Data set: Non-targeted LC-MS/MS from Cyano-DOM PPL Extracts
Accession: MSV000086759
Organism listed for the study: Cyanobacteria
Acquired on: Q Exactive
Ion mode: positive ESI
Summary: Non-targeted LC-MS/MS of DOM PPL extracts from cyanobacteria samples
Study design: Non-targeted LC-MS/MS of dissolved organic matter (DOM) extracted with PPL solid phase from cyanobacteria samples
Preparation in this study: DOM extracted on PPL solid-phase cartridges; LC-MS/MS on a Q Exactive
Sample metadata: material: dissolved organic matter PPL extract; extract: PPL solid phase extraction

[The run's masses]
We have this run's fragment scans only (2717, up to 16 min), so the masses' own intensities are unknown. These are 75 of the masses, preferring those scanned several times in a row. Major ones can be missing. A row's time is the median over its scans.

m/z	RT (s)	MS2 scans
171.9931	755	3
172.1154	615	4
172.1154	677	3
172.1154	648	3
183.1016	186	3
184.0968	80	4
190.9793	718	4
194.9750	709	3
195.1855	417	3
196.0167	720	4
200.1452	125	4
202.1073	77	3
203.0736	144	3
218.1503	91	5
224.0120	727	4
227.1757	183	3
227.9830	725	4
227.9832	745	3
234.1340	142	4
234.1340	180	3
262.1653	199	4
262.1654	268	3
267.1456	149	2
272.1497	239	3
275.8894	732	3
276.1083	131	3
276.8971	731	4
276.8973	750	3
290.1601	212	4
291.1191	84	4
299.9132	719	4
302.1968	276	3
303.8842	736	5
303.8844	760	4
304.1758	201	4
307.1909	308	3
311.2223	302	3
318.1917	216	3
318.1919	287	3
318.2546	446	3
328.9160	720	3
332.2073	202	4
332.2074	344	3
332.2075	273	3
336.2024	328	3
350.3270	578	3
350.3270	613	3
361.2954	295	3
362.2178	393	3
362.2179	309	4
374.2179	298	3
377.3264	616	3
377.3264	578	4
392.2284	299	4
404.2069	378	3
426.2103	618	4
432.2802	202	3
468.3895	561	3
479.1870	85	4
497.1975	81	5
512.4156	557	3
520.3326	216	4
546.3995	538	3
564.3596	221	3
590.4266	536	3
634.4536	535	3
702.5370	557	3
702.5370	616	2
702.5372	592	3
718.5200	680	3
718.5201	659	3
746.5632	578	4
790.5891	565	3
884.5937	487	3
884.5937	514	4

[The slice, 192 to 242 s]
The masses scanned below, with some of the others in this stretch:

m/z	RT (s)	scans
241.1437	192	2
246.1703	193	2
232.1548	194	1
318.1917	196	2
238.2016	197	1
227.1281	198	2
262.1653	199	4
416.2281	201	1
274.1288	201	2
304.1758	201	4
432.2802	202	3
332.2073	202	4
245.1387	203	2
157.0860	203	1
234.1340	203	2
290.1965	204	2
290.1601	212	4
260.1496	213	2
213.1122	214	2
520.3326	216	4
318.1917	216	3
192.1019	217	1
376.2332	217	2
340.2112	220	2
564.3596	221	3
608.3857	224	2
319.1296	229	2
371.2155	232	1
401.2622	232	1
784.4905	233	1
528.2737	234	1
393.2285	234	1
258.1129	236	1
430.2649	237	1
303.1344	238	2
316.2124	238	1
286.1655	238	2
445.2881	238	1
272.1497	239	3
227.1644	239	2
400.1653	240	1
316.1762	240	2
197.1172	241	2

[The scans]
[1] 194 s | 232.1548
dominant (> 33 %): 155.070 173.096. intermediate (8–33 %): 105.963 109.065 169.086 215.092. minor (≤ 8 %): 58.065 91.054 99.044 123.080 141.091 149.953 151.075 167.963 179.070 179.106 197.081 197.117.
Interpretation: Ion C11H22NO4+, likely [M+NH4]+ of C11H18O4; structure open.

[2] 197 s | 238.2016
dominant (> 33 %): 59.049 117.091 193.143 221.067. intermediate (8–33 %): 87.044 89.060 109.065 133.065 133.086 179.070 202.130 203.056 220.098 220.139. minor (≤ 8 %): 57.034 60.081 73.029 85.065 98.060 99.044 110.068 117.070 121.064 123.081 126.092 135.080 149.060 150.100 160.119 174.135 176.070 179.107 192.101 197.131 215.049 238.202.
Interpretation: Ion C11H28NO4+, likely [M+NH4]+ of C11H24O4; structure open.
Annotated peaks:
  57.034 C3H5O+
  59.049 C3H7O+
  73.029 C3H5O2+
  85.065 C5H9O+
  87.044 C4H7O2+
  89.060 C4H9O2+
  99.044 C5H7O2+
  109.065 C7H9O+
  117.091 C6H13O2+
  123.081 C8H11O+
  193.143 C9H21O4+ (C2H7N lost)
  238.202 precursor
Ranked candidates for C11H24O4 [M+NH4]+:
  CCOC(C)OCC(C)OC(C)OCC: 0.06
  1-[1-(1-ethoxypropan-2-yloxy)propan-2-yloxy]propan-2-ol, CCOCC(C)OCC(C)OCC(C)O: 0.04
  none of these: 0.90

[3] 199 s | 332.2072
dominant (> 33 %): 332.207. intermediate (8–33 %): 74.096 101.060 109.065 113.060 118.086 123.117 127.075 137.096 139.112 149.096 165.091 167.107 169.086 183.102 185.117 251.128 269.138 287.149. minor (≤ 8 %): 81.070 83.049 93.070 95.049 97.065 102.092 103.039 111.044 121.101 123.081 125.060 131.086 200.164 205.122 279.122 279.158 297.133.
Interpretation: Ion formula C16H30NO6+; adduct and structure open. This scan alone may not settle the call.
Annotated peaks:
  81.070 C6H9+
  83.049 C5H7O+
  93.070 C7H9+
  95.049 C6H7O+
  97.065 C6H9O+
  101.060 C5H9O2+
  103.039 C4H7O3+
  109.065 C7H9O+
  111.044 C6H7O2+
  113.060 C6H9O2+
  121.101 C9H13+
  123.081 C8H11O+
  123.117 C9H15+
  125.060 C7H9O2+
  127.075 C7H11O2+
  131.086 C10H11+
  137.096 C9H13O+ (C7H17NO5 lost)
  139.112 C9H15O+ (C7H15NO5 lost)
  149.096 C10H13O+
  165.091 C10H13O2+
  167.107 C10H15O2+ (C6H15NO4 lost)
  169.086 C9H13O3+ (C7H17NO3 lost)
  183.102 C10H15O3+ (C6H15NO3 lost)
  185.117 C10H17O3+ (C6H13NO3 lost)
  200.164 C11H22NO2+ (C5H8O4 lost)
  205.122 C13H17O2+
  251.128 C14H19O4+
  269.138 C14H21O5+
  279.158 C16H23O4+ (2 H2O + NH3 lost)
  287.149 C14H23O6+ (C2H7N lost)
  332.207 precursor

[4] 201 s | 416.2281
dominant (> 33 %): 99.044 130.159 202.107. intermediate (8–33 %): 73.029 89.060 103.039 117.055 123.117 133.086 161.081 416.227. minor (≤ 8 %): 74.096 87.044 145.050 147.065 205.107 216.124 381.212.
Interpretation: Tentative formulas, best first: C20H34NO8+ 0.72. Assuming C20H34NO8+: fragments: 202.107 C9H16NO4+, 161.081 C7H13O4+, 145.050 C6H9O4+, 133.086 C6H13O3+, 123.117 C9H15+, 117.055 C5H9O3+, 103.039 C4H7O3+, 99.044 C5H7O2+, 89.060 C4H9O2+, 73.029 C3H5O2+.

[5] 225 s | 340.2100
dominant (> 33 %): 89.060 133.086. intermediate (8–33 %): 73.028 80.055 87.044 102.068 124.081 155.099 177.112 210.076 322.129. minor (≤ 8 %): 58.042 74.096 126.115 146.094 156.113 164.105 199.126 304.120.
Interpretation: Low-mass fragments fit 89.060 C4H9O2+, 87.044 C4H7O2+, 73.028 C3H5O2+.

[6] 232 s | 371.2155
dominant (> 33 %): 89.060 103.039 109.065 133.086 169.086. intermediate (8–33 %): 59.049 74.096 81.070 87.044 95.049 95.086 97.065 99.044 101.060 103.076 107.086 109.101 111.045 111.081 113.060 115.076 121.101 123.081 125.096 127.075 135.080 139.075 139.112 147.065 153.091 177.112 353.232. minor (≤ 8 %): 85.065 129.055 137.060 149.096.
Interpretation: Low-mass fragments fit 149.096 C10H13O+, 139.112 C9H15O+, 125.096 C8H13O+, 123.081 C8H11O+, 121.101 C9H13+, 115.076 C6H11O2+, 111.081 C7H11O+, 111.045 C6H7O2+, 109.101 C8H13+, 109.065 C7H9O+, 107.086 C8H11+, 103.076 C5H11O2+, 103.039 C4H7O3+, 101.060 C5H9O2+, 99.044 C5H7O2+, 97.065 C6H9O+, 95.086 C7H11+, 95.049 C6H7O+, 89.060 C4H9O2+, 87.044 C4H7O2+, 81.070 C6H9+, 74.096 C4H12N+, 59.049 C3H7O+.

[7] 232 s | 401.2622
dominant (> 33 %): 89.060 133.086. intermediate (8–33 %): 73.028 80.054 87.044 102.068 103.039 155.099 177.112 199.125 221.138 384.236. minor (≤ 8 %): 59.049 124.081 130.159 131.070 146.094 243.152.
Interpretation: Losses from the precursor: NH3 to 384.236. Low-mass fragments fit 103.039 C4H7O3+, 89.060 C4H9O2+, 87.044 C4H7O2+, 73.028 C3H5O2+.

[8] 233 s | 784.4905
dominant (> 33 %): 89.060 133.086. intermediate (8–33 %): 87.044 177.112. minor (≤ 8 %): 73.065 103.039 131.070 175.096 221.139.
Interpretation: Likely HO-PEG17-OH, OCCOCCOCCOCCOCCOCCOCCOCCOCCOCCOCCOCCOCCOCCOCCOCCOCCO (C34H70O18, [M+NH4]+).
Annotated peaks:
  87.044 C4H7O2+
  89.060 C4H9O2+ (*CCOCCO)
  103.039 C4H7O3+
  131.070 C6H11O3+
  133.086 C6H13O3+ (*CCOCCOCCO)
  175.096 C8H15O4+
  177.112 C8H17O4+ (*CCOCCOCCOCCO)
  221.139 C10H21O5+ (*CCOCCOCCOCCOCCO)
Ranked candidates for C34H70O18 [M+NH4]+:
  HO-PEG17-OH, OCCOCCOCCOCCOCCOCCOCCOCCOCCOCCOCCOCCOCCOCCOCCOCCOCCO: 0.87
  none of these: 0.13

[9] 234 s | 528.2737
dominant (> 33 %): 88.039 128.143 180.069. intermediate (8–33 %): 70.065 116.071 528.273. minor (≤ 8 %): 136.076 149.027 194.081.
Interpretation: Best ion formula, uncertain: C25H42N3O7S+.
Annotated peaks:
  70.065 C4H8N+
  88.039 C3H6NO2+
  116.071 C5H10NO2+
  128.143 C8H18N+
  136.076 C8H10NO+
  180.069 C6H14NO3S+
  194.081 C10H12NO3+
  528.273 precursor

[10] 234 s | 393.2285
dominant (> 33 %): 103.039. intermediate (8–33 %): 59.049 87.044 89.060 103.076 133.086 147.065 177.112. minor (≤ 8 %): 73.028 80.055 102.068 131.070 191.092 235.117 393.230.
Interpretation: Tentative formulas, best first: C22H33O6+ 0.46. Low-mass fragments fit 103.076 C5H11O2+, 103.039 C4H7O3+, 89.060 C4H9O2+, 87.044 C4H7O2+, 59.049 C3H7O+.

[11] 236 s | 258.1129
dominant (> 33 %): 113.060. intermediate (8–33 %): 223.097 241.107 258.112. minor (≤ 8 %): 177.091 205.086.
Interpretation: Best ion formula, uncertain: C15H16NO3+. This ion alone may not settle the call.
Annotated peaks:
  113.060 C6H9O2+ (C9H7NO lost)
  177.091 C11H13O2+ (C4H3NO lost)
  205.086 C12H13O3+ (C3H3N lost)
  258.112 precursor

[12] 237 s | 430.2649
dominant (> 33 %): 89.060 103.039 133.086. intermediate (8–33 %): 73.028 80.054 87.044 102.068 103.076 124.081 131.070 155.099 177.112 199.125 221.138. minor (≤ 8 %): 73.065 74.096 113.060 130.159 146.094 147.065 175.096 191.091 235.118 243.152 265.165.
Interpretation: Ion C18H40NO10+, likely [M+NH4]+ of C18H36O10; structure open.
Annotated peaks:
  73.028 C3H5O2+
  73.065 C4H9O+
  87.044 C4H7O2+
  89.060 C4H9O2+
  103.039 C4H7O3+
  103.076 C5H11O2+
  131.070 C6H11O3+
  133.086 C6H13O3+
  147.065 C6H11O4+
  177.112 C8H17O4+
  221.138 C10H21O5+
Ranked candidates for C18H36O10 [M+NH4]+:
  CCOC(=O)COCCOCCOCCOCCOCCOCCOCCO: 0.06
  COC(=O)CCOCCOCCOCCOCCOCCOCCOCCO: 0.06
  none of these: 0.88

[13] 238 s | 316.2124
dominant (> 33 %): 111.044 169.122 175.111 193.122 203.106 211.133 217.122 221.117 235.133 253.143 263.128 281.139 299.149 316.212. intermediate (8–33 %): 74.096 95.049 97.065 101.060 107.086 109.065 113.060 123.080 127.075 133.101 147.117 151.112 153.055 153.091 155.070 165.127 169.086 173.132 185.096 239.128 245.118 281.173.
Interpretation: Best ion formula, uncertain: C16H30NO5+. The call may need more than this one scan.
Annotated peaks:
  95.049 C6H7O+
  97.065 C6H9O+
  101.060 C5H9O2+
  107.086 C8H11+
  109.065 C7H9O+
  111.044 C6H7O2+
  113.060 C6H9O2+
  123.080 C8H11O+ (C8H19NO4 lost)
  127.075 C7H11O2+ (C9H19NO3 lost)
  133.101 C10H13+
  147.117 C11H15+
  151.112 C10H15O+ (C6H15NO4 lost)
  153.055 C8H9O3+
  153.091 C9H13O2+ (C7H17NO3 lost)
  155.070 C8H11O3+ (C8H19NO2 lost)
  165.127 C11H17O+ (C5H13NO4 lost)
  169.086 C9H13O3+ (C7H17NO2 lost)
  169.122 C10H17O2+ (C6H13NO3 lost)
  173.132 C13H17+
  185.096 C13H13O+
  203.106 C13H15O2+
  211.133 C12H19O3+ (C4H11NO2 lost)
  217.122 C14H17O2+
  221.117 C13H17O3+
  235.133 C14H19O3+
  239.128 C13H19O4+
  253.143 C14H21O4+
  281.173 C16H25O4+ (H2O + NH3 lost)
  316.212 precursor

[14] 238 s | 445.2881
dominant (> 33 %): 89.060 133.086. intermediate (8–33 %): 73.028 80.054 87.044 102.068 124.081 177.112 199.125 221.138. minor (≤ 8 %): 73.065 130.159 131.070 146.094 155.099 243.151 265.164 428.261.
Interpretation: Low-mass fragments fit 89.060 C4H9O2+, 87.044 C4H7O2+, 73.028 C3H5O2+.

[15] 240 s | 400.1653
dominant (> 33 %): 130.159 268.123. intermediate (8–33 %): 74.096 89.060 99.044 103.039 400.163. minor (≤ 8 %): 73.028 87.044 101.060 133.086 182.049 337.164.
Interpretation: Ion C16H26N5O5S+, likely [M+H]+ of C16H25N5O5S; structure open.
Annotated peaks:
  74.096 C4H12N+
  87.044 C4H7O2+
  89.060 C4H9O2+
  99.044 C5H7O2+
  101.060 C5H9O2+
  103.039 C4H7O3+
  130.159 C8H20N+
  133.086 C6H13O3+
  268.123 C11H18N5OS+ (C5H8O4 lost)
  400.163 precursor
Ranked candidates for C16H25N5O5S [M+H]+:
  CSc1nc(NCCC(C)CO)c2ncn(C3OC(CO)C(O)C3O)c2n1: 0.17
  CSc1nc(NCCC(C)(C)O)c2ncn(C3OC(CO)C(O)C3O)c2n1 (in silico): 0.15
  none of these: 0.68

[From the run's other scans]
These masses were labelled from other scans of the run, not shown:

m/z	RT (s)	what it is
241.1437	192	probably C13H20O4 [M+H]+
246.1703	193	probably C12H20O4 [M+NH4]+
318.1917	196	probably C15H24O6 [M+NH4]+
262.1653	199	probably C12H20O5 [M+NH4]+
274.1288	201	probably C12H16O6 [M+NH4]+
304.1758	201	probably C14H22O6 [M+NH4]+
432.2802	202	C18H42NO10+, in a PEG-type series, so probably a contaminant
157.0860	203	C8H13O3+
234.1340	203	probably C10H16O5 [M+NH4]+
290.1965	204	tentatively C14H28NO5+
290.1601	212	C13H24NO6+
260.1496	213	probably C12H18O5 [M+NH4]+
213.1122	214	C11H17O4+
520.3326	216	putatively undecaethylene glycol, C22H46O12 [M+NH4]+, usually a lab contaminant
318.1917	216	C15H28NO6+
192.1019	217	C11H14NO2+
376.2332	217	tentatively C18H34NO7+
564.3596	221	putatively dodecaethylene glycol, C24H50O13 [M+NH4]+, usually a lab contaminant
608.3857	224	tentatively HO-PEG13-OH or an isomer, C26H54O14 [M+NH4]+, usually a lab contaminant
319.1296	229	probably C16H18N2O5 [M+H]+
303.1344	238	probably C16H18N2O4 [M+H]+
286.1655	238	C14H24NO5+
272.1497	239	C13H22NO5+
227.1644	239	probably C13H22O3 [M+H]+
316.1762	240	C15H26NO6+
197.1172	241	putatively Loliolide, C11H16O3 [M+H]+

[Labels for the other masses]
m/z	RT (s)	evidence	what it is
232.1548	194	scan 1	probably C11H18O4 [M+NH4]+
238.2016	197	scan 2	probably C11H24O4 [M+NH4]+
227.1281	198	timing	probably [M+H-H2O]+ of the molecule that gives 262.1653 (C12H20O5)
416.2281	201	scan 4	unassigned
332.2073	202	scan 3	probably C16H30NO6+
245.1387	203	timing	probably [M+H]+ of the molecule that gives 262.1653 (C12H20O5)
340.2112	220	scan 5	unassigned
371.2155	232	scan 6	unassigned
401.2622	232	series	probably an ethoxylated polymer, one of a series 44.026 Da apart in neutral mass
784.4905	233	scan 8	likely HO-PEG17-OH, C34H70O18 [M+NH4]+, usually a lab contaminant
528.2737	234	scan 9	tentatively C25H42N3O7S+
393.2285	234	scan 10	unassigned
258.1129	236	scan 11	tentatively C15H16NO3+
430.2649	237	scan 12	probably C18H36O10 [M+NH4]+, in a PEG-type series, so probably a contaminant
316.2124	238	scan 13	tentatively C16H30NO5+
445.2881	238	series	probably an ethoxylated polymer, one of a series 44.026 Da apart in neutral mass
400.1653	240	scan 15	probably C16H25N5O5S [M+H]+

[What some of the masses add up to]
- At 199 s, 3 masses probably come from one molecule, C12H20O5: 262.1653 [M+NH4]+, 245.1387 [M+H]+ and 227.1281 [M+H-H2O]+.